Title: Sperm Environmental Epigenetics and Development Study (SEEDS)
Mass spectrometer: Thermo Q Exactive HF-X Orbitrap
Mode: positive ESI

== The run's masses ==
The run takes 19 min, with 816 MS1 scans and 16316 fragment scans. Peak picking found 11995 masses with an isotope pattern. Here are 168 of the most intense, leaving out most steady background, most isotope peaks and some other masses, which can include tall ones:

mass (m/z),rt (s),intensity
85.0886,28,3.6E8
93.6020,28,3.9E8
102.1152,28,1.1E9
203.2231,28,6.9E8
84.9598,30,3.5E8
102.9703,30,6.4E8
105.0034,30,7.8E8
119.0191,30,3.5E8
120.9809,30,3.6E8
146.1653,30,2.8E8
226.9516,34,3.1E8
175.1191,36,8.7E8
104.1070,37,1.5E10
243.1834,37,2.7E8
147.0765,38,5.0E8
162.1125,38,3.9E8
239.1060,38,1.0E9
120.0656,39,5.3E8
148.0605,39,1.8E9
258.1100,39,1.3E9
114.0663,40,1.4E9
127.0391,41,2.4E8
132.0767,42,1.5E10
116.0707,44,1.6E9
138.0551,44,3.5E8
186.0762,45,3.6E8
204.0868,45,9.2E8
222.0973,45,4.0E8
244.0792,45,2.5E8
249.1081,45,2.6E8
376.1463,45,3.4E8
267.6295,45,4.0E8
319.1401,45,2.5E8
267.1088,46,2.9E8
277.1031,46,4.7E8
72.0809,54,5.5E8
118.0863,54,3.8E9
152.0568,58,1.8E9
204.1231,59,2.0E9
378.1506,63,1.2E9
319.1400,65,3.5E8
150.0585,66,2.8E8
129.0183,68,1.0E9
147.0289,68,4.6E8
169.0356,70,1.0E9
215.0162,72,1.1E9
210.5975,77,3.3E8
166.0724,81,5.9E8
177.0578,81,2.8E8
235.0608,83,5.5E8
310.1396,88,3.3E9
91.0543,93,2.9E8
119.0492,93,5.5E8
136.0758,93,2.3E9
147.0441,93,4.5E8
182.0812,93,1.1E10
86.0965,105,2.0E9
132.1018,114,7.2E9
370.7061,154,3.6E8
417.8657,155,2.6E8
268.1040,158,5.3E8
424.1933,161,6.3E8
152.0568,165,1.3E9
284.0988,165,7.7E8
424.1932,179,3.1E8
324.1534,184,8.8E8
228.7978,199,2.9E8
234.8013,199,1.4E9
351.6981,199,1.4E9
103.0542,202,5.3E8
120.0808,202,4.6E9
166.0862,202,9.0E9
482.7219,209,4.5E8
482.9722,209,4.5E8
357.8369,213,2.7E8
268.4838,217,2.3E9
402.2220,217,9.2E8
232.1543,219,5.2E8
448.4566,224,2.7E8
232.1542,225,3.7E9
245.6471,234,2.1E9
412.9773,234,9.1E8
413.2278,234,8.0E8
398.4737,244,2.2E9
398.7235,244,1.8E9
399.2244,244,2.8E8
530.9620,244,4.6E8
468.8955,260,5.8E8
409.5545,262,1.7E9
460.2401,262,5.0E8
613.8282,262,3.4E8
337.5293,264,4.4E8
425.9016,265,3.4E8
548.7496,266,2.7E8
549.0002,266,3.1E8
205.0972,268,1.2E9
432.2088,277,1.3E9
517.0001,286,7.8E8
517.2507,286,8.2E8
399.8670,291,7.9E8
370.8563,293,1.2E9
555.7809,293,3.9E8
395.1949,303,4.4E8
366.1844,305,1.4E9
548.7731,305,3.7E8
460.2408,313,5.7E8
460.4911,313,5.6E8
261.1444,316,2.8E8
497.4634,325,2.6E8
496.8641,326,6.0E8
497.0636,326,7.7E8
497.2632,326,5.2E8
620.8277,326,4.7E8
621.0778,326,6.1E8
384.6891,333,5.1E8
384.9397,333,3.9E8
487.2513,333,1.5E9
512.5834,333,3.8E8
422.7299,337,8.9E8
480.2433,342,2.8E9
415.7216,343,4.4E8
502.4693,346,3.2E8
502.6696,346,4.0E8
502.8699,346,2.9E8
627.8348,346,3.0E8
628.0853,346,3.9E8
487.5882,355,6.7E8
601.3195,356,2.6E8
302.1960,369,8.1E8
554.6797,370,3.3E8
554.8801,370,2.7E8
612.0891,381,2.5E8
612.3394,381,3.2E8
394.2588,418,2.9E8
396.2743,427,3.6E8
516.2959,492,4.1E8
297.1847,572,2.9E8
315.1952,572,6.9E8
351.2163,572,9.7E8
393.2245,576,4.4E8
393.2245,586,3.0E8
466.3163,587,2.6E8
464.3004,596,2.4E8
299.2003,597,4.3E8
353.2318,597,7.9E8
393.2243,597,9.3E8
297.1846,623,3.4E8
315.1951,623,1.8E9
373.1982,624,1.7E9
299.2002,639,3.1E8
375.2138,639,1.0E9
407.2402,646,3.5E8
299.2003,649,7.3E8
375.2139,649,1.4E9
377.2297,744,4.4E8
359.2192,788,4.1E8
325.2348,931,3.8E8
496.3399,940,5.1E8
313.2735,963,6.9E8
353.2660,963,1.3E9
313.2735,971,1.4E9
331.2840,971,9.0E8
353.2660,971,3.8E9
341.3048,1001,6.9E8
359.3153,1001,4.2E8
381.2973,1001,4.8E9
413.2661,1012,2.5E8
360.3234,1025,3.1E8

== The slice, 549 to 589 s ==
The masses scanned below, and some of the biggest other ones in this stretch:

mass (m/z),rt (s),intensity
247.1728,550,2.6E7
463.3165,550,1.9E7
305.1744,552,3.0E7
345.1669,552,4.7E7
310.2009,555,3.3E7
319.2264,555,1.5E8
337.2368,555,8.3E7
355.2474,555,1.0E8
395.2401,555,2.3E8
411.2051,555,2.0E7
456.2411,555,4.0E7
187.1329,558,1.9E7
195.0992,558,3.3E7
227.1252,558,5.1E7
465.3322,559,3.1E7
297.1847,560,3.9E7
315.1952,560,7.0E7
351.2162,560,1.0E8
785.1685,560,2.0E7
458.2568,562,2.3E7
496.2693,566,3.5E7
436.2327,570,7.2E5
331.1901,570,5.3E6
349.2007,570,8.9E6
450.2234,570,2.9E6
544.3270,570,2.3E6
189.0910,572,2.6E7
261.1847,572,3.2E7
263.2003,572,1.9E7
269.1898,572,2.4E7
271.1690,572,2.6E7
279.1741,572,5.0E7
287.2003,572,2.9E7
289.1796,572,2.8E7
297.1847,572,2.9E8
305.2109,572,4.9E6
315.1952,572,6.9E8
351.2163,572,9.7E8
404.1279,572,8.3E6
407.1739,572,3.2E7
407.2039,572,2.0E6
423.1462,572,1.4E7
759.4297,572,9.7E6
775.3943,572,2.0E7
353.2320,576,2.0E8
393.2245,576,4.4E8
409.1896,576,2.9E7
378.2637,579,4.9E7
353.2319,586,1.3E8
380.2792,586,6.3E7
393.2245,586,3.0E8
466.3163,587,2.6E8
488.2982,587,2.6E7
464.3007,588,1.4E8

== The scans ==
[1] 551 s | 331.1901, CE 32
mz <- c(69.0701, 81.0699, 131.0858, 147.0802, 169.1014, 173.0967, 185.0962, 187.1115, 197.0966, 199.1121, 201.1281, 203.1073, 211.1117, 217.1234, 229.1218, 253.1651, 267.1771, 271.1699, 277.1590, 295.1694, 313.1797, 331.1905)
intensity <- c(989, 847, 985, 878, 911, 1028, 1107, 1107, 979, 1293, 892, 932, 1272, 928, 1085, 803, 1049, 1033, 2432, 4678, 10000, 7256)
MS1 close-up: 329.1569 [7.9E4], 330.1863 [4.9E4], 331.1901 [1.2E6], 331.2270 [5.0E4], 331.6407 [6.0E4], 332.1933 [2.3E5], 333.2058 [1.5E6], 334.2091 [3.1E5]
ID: The ion is C20H27O4+. Confidence 1.00.
Peak assignments:
- 69.0701: C5H9+
- 81.0699: C6H9+
- 131.0858: C10H11+
- 147.0802: C10H11O+
- 169.1014: C13H13+
- 173.0967: C12H13O+
- 185.0962: C13H13O+
- 187.1115: C13H15O+
- 197.0966: C14H13O+
- 199.1121: C14H15O+
- 201.1281: C14H17O+
- 203.1073: C13H15O2+
- 211.1117: C15H15O+
- 217.1234: C14H17O2+
- 229.1218: C15H17O2+
- 271.1699: C18H23O2+ loss of C2H4O2
- 277.1590: C20H21O+ loss of 3 H2O
- 295.1694: C20H23O2+ loss of 2 H2O
- 313.1797: C20H25O3+ loss of H2O
- 331.1905: C20H27O4+ (precursor)

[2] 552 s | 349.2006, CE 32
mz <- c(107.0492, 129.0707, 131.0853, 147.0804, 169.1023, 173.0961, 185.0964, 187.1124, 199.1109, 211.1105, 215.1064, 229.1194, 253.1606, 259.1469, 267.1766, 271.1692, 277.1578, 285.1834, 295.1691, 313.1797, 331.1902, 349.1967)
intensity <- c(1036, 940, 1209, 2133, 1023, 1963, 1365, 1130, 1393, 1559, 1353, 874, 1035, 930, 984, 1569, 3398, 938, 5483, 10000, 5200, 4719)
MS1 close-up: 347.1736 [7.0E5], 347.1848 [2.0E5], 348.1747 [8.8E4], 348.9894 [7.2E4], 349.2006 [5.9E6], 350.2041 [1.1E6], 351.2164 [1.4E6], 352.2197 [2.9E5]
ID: C20H29O5+; most likely C20H28O5 as [M+H]+. No structure assigned. Confidence 0.78.
Peak assignments:
- 107.0492: C7H7O+
- 129.0707: C10H9+
- 131.0853: C10H11+
- 147.0804: C10H11O+
- 169.1023: C13H13+
- 173.0961: C12H13O+
- 185.0964: C13H13O+
- 187.1124: C13H15O+
- 199.1109: C14H15O+
- 215.1064: C14H15O2+
- 271.1692: C18H23O2+ loss of C2H6O3
- 295.1691: C20H23O2+ loss of 3 H2O
- 313.1797: C20H25O3+ loss of 2 H2O
- 331.1902: C20H27O4+ loss of H2O

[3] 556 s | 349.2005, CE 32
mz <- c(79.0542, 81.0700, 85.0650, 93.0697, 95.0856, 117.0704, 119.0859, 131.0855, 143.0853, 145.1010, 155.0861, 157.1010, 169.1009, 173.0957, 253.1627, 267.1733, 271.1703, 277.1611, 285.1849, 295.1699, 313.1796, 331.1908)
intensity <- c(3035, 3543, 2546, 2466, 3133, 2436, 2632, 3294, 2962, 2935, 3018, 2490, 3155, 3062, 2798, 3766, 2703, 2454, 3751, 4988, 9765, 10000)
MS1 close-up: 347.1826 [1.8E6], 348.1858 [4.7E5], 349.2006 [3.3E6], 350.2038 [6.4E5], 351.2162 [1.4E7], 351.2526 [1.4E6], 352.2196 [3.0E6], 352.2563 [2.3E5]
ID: Level 3: related to the [M+H]+ ion of a known compound, CC12CC(O)C(O)CC1CCC1=C2CC(=O)C2(C)CC(=O)CC12, with +CH2O (+30.0106 Da). Formula C20H28O5, [M+H]+. The scaffold is a hypothesis.
Peak assignments:
- 79.0542: C6H7+
- 81.0700: C6H9+
- 93.0697: C7H9+
- 95.0856: C7H11+
- 117.0704: C9H9+
- 119.0859: C9H11+
- 131.0855: C10H11+
- 143.0853: C11H11+
- 145.1010: C11H13+
- 155.0861: C12H11+
- 157.1010: C12H13+
- 169.1009: C13H13+
- 173.0957: C12H13O+
- 271.1703: C18H23O2+ loss of C2H6O3
- 285.1849: C19H25O2+ loss of CH2O2 + H2O
- 295.1699: C20H23O2+ loss of 3 H2O
- 313.1796: C20H25O3+ loss of 2 H2O
- 331.1908: C20H27O4+ loss of H2O

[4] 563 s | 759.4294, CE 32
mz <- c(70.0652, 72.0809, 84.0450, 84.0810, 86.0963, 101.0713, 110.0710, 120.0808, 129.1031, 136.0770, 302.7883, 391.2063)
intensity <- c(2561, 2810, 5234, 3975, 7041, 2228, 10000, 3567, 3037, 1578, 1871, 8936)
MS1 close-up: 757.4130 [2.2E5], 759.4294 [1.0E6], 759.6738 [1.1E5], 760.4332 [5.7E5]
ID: Small ions: 120.0808 C8H10N+, 110.0710 C5H8N3+, 101.0713 C4H9N2O+, 86.0963 C5H12N+, 84.0810 C5H10N+, 84.0450 C4H6NO+, 72.0809 C4H10N+, 70.0652 C4H8N+. Often a marker: 120.0808 (phenylalanine immonium), 110.0710 (histidine immonium), 86.0963 (leucine or isoleucine immonium); isomers are possible.

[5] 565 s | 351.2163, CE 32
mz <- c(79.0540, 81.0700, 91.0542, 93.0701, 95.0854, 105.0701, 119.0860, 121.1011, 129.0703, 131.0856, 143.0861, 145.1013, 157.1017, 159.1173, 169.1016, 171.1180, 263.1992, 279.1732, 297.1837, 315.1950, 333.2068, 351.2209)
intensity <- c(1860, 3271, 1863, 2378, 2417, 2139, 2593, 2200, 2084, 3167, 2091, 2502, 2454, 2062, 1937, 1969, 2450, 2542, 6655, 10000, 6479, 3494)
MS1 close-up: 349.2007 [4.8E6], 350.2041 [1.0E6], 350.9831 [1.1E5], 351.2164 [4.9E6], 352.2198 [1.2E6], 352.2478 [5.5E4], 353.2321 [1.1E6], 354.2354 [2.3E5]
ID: C20H31O5+; most likely C20H30O5 as [M+H]+. No structure assigned. Confidence 0.75.
Peak assignments:
- 79.0540: C6H7+
- 81.0700: C6H9+
- 91.0542: C7H7+
- 93.0701: C7H9+
- 95.0854: C7H11+
- 105.0701: C8H9+
- 119.0860: C9H11+
- 121.1011: C9H13+
- 129.0703: C10H9+
- 131.0856: C10H11+
- 143.0861: C11H11+
- 145.1013: C11H13+
- 157.1017: C12H13+
- 159.1173: C12H15+
- 169.1016: C13H13+
- 315.1950: C20H27O3+ loss of 2 H2O
- 333.2068: C20H29O4+ loss of H2O
- 351.2209: C20H31O5+ (precursor)

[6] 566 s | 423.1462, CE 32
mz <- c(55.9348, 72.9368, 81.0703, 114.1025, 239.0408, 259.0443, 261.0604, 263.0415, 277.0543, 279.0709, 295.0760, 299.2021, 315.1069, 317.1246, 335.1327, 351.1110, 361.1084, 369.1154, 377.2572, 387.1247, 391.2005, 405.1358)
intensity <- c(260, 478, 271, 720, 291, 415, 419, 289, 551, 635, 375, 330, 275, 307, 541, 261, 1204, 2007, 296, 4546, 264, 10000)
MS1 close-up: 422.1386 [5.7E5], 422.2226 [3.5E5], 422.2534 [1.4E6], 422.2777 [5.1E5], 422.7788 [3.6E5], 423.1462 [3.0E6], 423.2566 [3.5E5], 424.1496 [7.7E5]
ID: Precursor loses H2O to 405.1358, 2 H2O to 387.1247, 3 H2O to 369.1154. Small ions: 114.1025 C5H12N3+.

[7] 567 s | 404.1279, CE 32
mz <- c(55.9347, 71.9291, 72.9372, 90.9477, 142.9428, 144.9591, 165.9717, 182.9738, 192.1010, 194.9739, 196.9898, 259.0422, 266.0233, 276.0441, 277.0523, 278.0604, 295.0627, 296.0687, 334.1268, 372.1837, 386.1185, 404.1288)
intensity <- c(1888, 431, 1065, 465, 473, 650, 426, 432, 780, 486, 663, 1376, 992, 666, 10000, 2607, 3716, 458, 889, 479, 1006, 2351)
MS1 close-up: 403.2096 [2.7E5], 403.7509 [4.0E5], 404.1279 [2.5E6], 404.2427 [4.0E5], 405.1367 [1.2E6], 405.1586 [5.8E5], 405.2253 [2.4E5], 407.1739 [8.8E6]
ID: Reads as iron adduct ion (FeC12H32N2O7S+). Confidence 0.80.

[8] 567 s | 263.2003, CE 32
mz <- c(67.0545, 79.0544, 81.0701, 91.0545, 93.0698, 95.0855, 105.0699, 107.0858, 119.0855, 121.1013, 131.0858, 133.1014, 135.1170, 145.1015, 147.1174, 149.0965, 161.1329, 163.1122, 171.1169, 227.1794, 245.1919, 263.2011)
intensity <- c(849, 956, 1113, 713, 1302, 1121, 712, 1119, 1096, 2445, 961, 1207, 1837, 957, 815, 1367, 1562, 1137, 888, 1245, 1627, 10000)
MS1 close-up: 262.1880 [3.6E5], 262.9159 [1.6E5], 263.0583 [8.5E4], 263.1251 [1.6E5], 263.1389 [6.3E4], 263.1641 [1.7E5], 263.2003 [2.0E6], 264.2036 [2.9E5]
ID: Precursor loses 2 H2O to 227.1794. Small ions: 163.1122 C11H15O+, 161.1329 C12H17+, 149.0965 C10H13O+, 147.1174 C11H15+, 145.1015 C11H13+, 135.1170 C10H15+, 133.1014 C10H13+, 131.0858 C10H11+, 121.1013 C9H13+, 119.0855 C9H11+, 107.0858 C8H11+, 105.0699 C8H9+, 95.0855 C7H11+, 93.0698 C7H9+, 91.0545 C7H7+, 81.0701 C6H9+, 79.0544 C6H7+, 67.0545 C5H7+. Often a marker: 91.0545 (benzyl or tropylium); isomers are possible.

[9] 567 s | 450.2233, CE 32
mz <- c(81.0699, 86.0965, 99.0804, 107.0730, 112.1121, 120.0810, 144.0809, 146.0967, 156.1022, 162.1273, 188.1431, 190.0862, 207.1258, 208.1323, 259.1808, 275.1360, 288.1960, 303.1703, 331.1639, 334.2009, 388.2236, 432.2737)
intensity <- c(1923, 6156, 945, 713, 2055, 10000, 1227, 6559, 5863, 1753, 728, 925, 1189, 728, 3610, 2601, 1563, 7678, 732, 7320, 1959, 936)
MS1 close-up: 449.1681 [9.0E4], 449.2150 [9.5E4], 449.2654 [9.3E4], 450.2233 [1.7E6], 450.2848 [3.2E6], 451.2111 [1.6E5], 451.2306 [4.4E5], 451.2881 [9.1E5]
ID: Candidate ion formulas, none certain: C22H32N3O7+, score 0.77. Top candidate: [M+H]+ of C22H31N3O7. Under C22H32N3O7+: assigned ions: 388.2236 C21H30N3O4+, 334.2009 C19H28NO4+, 303.1703 C17H23N2O3+, 288.1960 C18H26NO2+, 259.1808 C16H23N2O+, 190.0862 C11H12NO2+, 188.1431 C13H18N+, 162.1273 C11H16N+, 156.1022 C8H14NO2+, 146.0967 C10H12N+, 144.0809 C10H10N+, 120.0810 C8H10N+, 112.1121 C7H14N+, 99.0804 C6H11O+, 86.0965 C5H12N+, 81.0699 C6H9+. The spectrum may be mixed.

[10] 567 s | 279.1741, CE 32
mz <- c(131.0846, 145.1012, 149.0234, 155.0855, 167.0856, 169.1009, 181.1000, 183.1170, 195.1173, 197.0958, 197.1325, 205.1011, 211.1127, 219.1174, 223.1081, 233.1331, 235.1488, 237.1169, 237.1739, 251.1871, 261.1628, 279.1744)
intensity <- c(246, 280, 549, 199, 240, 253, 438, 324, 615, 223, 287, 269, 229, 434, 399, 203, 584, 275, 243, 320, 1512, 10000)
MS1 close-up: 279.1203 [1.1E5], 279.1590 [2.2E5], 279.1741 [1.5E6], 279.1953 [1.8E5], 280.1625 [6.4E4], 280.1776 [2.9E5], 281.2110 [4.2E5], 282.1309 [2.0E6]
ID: The ion is C20H23O+. Confidence 0.97.
Peak assignments:
- 145.1012: C11H13+
- 155.0855: C12H11+
- 167.0856: C13H11+
- 169.1009: C13H13+
- 183.1170: C14H15+ loss of C6H8O
- 195.1173: C15H15+ loss of C5H8O
- 197.0958: C14H13O+ loss of C6H10
- 197.1325: C15H17+ loss of C5H6O
- 205.1011: C16H13+ loss of C4H10O
- 211.1127: C15H15O+ loss of C5H8
- 219.1174: C17H15+ loss of C3H8O
- 233.1331: C18H17+ loss of C2H6O
- 235.1488: C18H19+ loss of C2H4O
- 279.1744: C20H23O+ (precursor)

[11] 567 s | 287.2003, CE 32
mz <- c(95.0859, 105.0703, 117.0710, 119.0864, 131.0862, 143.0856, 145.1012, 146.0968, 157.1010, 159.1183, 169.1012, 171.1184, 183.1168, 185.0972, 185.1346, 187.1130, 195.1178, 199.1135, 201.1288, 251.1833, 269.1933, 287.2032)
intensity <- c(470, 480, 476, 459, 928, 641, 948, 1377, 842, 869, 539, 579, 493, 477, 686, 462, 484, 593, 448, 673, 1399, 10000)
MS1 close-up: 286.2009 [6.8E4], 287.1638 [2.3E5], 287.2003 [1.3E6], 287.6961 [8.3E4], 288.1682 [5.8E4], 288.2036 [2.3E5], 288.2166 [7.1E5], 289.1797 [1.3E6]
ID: Small ions: 169.1012 C13H13+, 157.1010 C12H13+, 145.1012 C11H13+, 143.0856 C11H11+, 131.0862 C10H11+, 105.0703 C8H9+, 95.0859 C7H11+.

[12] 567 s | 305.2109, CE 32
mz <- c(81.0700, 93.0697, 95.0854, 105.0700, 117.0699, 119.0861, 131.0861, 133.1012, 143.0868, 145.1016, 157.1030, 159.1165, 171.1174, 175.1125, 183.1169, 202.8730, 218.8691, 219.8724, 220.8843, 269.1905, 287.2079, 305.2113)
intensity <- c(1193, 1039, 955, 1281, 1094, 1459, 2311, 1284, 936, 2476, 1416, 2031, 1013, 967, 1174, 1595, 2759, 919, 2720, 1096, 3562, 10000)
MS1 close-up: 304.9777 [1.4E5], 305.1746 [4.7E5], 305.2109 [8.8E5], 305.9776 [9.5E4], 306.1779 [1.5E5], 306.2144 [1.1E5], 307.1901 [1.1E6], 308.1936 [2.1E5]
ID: Ion formula probably C19H29O3+. Confidence 0.78.
Peak assignments:
- 81.0700: C6H9+
- 93.0697: C7H9+
- 95.0854: C7H11+
- 105.0700: C8H9+
- 117.0699: C9H9+
- 119.0861: C9H11+
- 131.0861: C10H11+
- 133.1012: C10H13+
- 145.1016: C11H13+
- 159.1165: C12H15+
- 171.1174: C13H15+
- 175.1125: C12H15O+
- 269.1905: C19H25O+ loss of 2 H2O
- 305.2113: C19H29O3+ (precursor)

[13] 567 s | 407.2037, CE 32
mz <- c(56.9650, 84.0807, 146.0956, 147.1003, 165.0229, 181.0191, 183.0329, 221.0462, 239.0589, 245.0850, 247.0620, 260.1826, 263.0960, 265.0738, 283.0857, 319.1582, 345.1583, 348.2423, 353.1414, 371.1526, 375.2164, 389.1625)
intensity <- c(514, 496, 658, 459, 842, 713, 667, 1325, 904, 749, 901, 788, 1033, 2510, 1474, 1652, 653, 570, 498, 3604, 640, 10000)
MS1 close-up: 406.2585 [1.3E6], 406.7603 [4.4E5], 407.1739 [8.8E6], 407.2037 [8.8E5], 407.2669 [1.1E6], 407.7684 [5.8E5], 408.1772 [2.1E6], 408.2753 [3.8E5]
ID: Ion formula probably C20H32NaO7+. This ion alone may not settle the call. The spectrum may be mixed.

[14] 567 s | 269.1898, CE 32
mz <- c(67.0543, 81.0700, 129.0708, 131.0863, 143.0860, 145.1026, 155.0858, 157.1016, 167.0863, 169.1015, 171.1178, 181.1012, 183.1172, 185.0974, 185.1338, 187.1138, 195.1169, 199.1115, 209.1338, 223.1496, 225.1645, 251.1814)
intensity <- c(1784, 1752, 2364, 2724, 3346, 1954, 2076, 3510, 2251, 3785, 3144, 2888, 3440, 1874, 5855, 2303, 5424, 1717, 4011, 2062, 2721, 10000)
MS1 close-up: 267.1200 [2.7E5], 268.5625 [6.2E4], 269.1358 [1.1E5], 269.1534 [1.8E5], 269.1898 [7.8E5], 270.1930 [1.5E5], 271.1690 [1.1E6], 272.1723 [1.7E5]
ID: Elutes with scan 12, and the two masses fit one molecule, C19H28O3, as [M+H]+ there and [M+H-2H2O]+ here. Without that clue: Small ions: 169.1015 C13H13+, 157.1016 C12H13+, 155.0858 C12H11+, 143.0860 C11H11+, 81.0700 C6H9+, 67.0543 C5H7+.

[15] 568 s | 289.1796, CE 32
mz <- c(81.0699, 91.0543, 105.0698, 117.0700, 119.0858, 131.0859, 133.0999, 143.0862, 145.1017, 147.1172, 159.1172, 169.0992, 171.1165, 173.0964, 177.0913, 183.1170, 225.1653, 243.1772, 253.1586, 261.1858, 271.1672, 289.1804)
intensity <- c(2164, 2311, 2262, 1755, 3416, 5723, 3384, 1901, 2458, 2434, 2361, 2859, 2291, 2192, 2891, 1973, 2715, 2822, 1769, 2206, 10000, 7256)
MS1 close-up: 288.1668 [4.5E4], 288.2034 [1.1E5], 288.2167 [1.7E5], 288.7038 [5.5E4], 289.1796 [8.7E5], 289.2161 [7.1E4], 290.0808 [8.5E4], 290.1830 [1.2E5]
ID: The ion is C18H25O3+. Confidence 0.96.
Peak assignments:
- 81.0699: C6H9+
- 91.0543: C7H7+
- 105.0698: C8H9+
- 117.0700: C9H9+
- 119.0858: C9H11+
- 131.0859: C10H11+
- 143.0862: C11H11+
- 145.1017: C11H13+
- 147.1172: C11H15+
- 159.1172: C12H15+
- 171.1165: C13H15+
- 173.0964: C12H13O+
- 177.0913: C11H13O2+
- 183.1170: C14H15+
- 253.1586: C18H21O+ loss of 2 H2O
- 261.1858: C17H25O2+ loss of CO
- 289.1804: C18H25O3+ (precursor)

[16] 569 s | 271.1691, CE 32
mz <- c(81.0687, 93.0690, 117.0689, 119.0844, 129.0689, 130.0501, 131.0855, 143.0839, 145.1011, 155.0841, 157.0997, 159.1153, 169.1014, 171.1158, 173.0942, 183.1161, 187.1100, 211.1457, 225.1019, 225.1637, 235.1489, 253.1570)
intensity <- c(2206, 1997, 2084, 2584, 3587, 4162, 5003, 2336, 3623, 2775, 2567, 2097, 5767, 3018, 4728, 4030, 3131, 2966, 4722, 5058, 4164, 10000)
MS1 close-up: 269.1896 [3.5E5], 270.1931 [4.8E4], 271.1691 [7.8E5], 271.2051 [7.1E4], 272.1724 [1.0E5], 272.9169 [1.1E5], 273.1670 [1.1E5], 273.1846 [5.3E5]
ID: Precursor loses 2 H2O to 235.1489, CH2O2 to 225.1637. Small ions: 169.1014 C13H13+, 145.1011 C11H13+, 131.0855 C10H11+.

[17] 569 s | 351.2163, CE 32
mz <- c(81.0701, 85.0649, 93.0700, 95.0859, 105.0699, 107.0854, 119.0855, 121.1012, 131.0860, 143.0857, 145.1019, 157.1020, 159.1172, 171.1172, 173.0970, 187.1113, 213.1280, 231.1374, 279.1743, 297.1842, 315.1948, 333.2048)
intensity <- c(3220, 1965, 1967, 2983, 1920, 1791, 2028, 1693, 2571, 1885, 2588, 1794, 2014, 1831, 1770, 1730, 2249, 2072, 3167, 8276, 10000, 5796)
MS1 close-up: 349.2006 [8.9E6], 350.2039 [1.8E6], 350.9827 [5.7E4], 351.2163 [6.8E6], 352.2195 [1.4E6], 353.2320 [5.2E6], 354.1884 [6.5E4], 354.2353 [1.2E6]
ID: C20H31O5+; most likely C20H30O5 as [M+H]+. No structure assigned. Confidence 0.75.
Peak assignments:
- 81.0701: C6H9+
- 85.0649: C5H9O+
- 93.0700: C7H9+
- 95.0859: C7H11+
- 105.0699: C8H9+
- 107.0854: C8H11+
- 119.0855: C9H11+
- 121.1012: C9H13+
- 131.0860: C10H11+
- 143.0857: C11H11+
- 145.1019: C11H13+
- 157.1020: C12H13+
- 159.1172: C12H15+
- 171.1172: C13H15+
- 173.0970: C12H13O+
- 187.1113: C13H15O+
- 231.1374: C15H19O2+
- 279.1743: C20H23O+
- 297.1842: C20H25O2+ loss of 3 H2O
- 315.1948: C20H27O3+ loss of 2 H2O

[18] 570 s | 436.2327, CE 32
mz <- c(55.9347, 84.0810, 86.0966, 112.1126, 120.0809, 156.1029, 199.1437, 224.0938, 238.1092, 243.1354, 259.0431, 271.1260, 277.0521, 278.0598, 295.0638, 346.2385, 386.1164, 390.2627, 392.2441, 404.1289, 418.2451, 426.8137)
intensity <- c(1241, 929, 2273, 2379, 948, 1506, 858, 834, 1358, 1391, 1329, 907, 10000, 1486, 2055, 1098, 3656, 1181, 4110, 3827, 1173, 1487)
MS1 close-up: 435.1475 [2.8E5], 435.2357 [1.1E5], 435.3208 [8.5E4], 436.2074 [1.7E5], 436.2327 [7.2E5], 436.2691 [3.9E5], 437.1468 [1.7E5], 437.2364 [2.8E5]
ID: The ion is C23H34NO7+. This scan alone may not settle the call. The spectrum may be mixed.

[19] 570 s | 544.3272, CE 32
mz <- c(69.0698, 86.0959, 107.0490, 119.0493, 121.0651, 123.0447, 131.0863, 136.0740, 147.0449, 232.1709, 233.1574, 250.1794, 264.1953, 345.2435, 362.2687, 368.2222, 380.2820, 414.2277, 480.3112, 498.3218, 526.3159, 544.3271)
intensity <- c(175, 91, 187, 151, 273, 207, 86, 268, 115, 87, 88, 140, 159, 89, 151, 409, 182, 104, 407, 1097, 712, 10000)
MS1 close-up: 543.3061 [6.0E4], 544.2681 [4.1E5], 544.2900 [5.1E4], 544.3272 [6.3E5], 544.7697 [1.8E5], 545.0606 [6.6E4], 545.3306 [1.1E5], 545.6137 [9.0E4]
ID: Ion formula probably C31H46NO7+. Confidence 0.59. The spectrum may be mixed.
Peak assignments:
- 69.0698: C5H9+
- 86.0959: C5H12N+
- 107.0490: C7H7O+
- 119.0493: C8H7O+
- 121.0651: C8H9O+
- 123.0447: C7H7O2+
- 131.0863: C10H11+
- 147.0449: C9H7O2+
- 264.1953: C16H26NO2+
- 345.2435: C22H33O3+
- 362.2687: C22H36NO3+
- 368.2222: C23H30NO3+
- 414.2277: C24H32NO5+
- 480.3112: C30H42NO4+ loss of CH2O2 + H2O
- 498.3218: C30H44NO5+ loss of CH2O2
- 526.3159: C31H44NO6+ loss of H2O
- 544.3271: C31H46NO7+ (precursor)

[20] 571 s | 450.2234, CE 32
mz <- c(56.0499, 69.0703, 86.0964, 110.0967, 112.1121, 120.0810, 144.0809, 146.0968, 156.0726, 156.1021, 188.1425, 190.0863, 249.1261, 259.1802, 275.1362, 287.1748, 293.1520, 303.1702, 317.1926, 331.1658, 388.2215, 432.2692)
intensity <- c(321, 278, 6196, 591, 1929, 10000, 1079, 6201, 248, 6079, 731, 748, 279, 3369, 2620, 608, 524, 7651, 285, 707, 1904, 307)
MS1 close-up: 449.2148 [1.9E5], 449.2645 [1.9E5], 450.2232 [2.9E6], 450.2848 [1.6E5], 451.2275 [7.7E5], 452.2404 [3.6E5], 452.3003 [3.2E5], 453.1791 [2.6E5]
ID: Candidate ion formulas, none certain: C22H32N3O7+, score 0.55. Top candidate: [M+H]+ of C22H31N3O7. Under C22H32N3O7+: peaks explained: 331.1658 C18H23N2O4+, 303.1702 C17H23N2O3+, 287.1748 C17H23N2O2+, 259.1802 C16H23N2O+, 190.0863 C11H12NO2+, 156.1021 C8H14NO2+, 146.0968 C10H12N+, 144.0809 C10H10N+, 120.0810 C8H10N+, 112.1121 C7H14N+, 110.0967 C7H12N+, 86.0964 C5H12N+.

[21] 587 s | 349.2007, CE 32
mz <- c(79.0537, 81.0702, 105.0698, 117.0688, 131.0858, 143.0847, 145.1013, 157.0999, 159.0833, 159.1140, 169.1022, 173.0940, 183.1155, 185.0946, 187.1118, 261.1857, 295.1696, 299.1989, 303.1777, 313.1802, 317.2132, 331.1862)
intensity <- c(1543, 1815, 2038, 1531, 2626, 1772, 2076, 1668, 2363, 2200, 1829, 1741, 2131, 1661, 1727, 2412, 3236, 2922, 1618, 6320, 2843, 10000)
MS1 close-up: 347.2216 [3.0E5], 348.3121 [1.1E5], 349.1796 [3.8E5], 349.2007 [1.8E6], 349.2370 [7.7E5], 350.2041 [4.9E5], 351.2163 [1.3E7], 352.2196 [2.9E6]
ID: The ion is C20H29O5+.

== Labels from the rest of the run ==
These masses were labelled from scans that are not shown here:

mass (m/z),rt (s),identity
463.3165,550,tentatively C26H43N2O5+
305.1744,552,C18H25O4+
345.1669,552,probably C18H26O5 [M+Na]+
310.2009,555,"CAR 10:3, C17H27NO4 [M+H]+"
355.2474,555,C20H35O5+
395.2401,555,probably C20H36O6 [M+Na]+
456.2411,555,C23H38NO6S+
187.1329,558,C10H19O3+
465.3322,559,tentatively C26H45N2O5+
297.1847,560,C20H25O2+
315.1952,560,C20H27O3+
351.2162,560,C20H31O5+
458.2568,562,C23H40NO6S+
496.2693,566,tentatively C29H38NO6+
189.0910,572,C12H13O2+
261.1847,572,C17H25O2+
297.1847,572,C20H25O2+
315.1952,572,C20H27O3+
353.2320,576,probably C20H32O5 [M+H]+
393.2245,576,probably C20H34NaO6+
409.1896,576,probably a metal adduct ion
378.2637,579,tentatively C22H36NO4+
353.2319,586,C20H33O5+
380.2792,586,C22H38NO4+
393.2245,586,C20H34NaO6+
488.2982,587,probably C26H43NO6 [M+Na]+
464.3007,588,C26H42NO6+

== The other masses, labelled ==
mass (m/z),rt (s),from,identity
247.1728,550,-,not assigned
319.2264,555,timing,probably [M+H-2H2O]+ of the molecule that gives 355.2474 (C20H34O5)
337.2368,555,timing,probably [M+H-H2O]+ of the molecule that gives 355.2474 (C20H34O5)
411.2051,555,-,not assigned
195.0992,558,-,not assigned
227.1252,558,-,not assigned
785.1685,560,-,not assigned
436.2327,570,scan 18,probably C23H34NO7+ (the spectrum may be mixed)
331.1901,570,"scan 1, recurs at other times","C20H27O4+ (perhaps background, or a peak's tail)"
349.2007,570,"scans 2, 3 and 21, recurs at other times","probably C20H28O5 [M+H]+ (perhaps background, or a peak's tail)"
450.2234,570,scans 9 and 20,not assigned
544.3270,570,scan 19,tentatively C31H46NO7+ (the spectrum may be mixed)
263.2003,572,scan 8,not assigned
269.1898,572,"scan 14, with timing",probably [M+H-2H2O]+ of the molecule that gives 305.2109 (tentatively C19H28O3)
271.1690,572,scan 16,not assigned
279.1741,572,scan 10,C20H23O+
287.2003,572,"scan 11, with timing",probably [M+H-H2O]+ of the molecule that gives 305.2109 (tentatively C19H28O3)
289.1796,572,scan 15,C18H25O3+
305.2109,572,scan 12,"tentatively C19H29O3+, which with 287.2003 and 269.1898 fits [M+H]+ of C19H28O3"
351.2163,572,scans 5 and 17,probably C20H30O5 [M+H]+
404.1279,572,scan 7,probably an iron adduct ion
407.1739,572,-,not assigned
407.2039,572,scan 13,tentatively C20H32NaO7+ (the spectrum may be mixed)
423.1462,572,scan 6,not assigned
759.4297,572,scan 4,not assigned
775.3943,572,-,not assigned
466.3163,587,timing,probably [M+H]+ of the molecule that gives 488.2982 (C26H43NO6)

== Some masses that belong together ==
- At 555 s, 3 masses probably come from one molecule, C20H34O5: 355.2474 [M+H]+, 337.2368 [M+H-H2O]+ and 319.2264 [M+H-2H2O]+.
- At 572 s, 3 masses probably come from one molecule, C19H28O3: 305.2109 [M+H]+, 287.2003 [M+H-H2O]+ and 269.1898 [M+H-2H2O]+.
- At 587 s, 2 masses probably come from one molecule, C26H43NO6: 488.2982 [M+Na]+ and 466.3163 [M+H]+.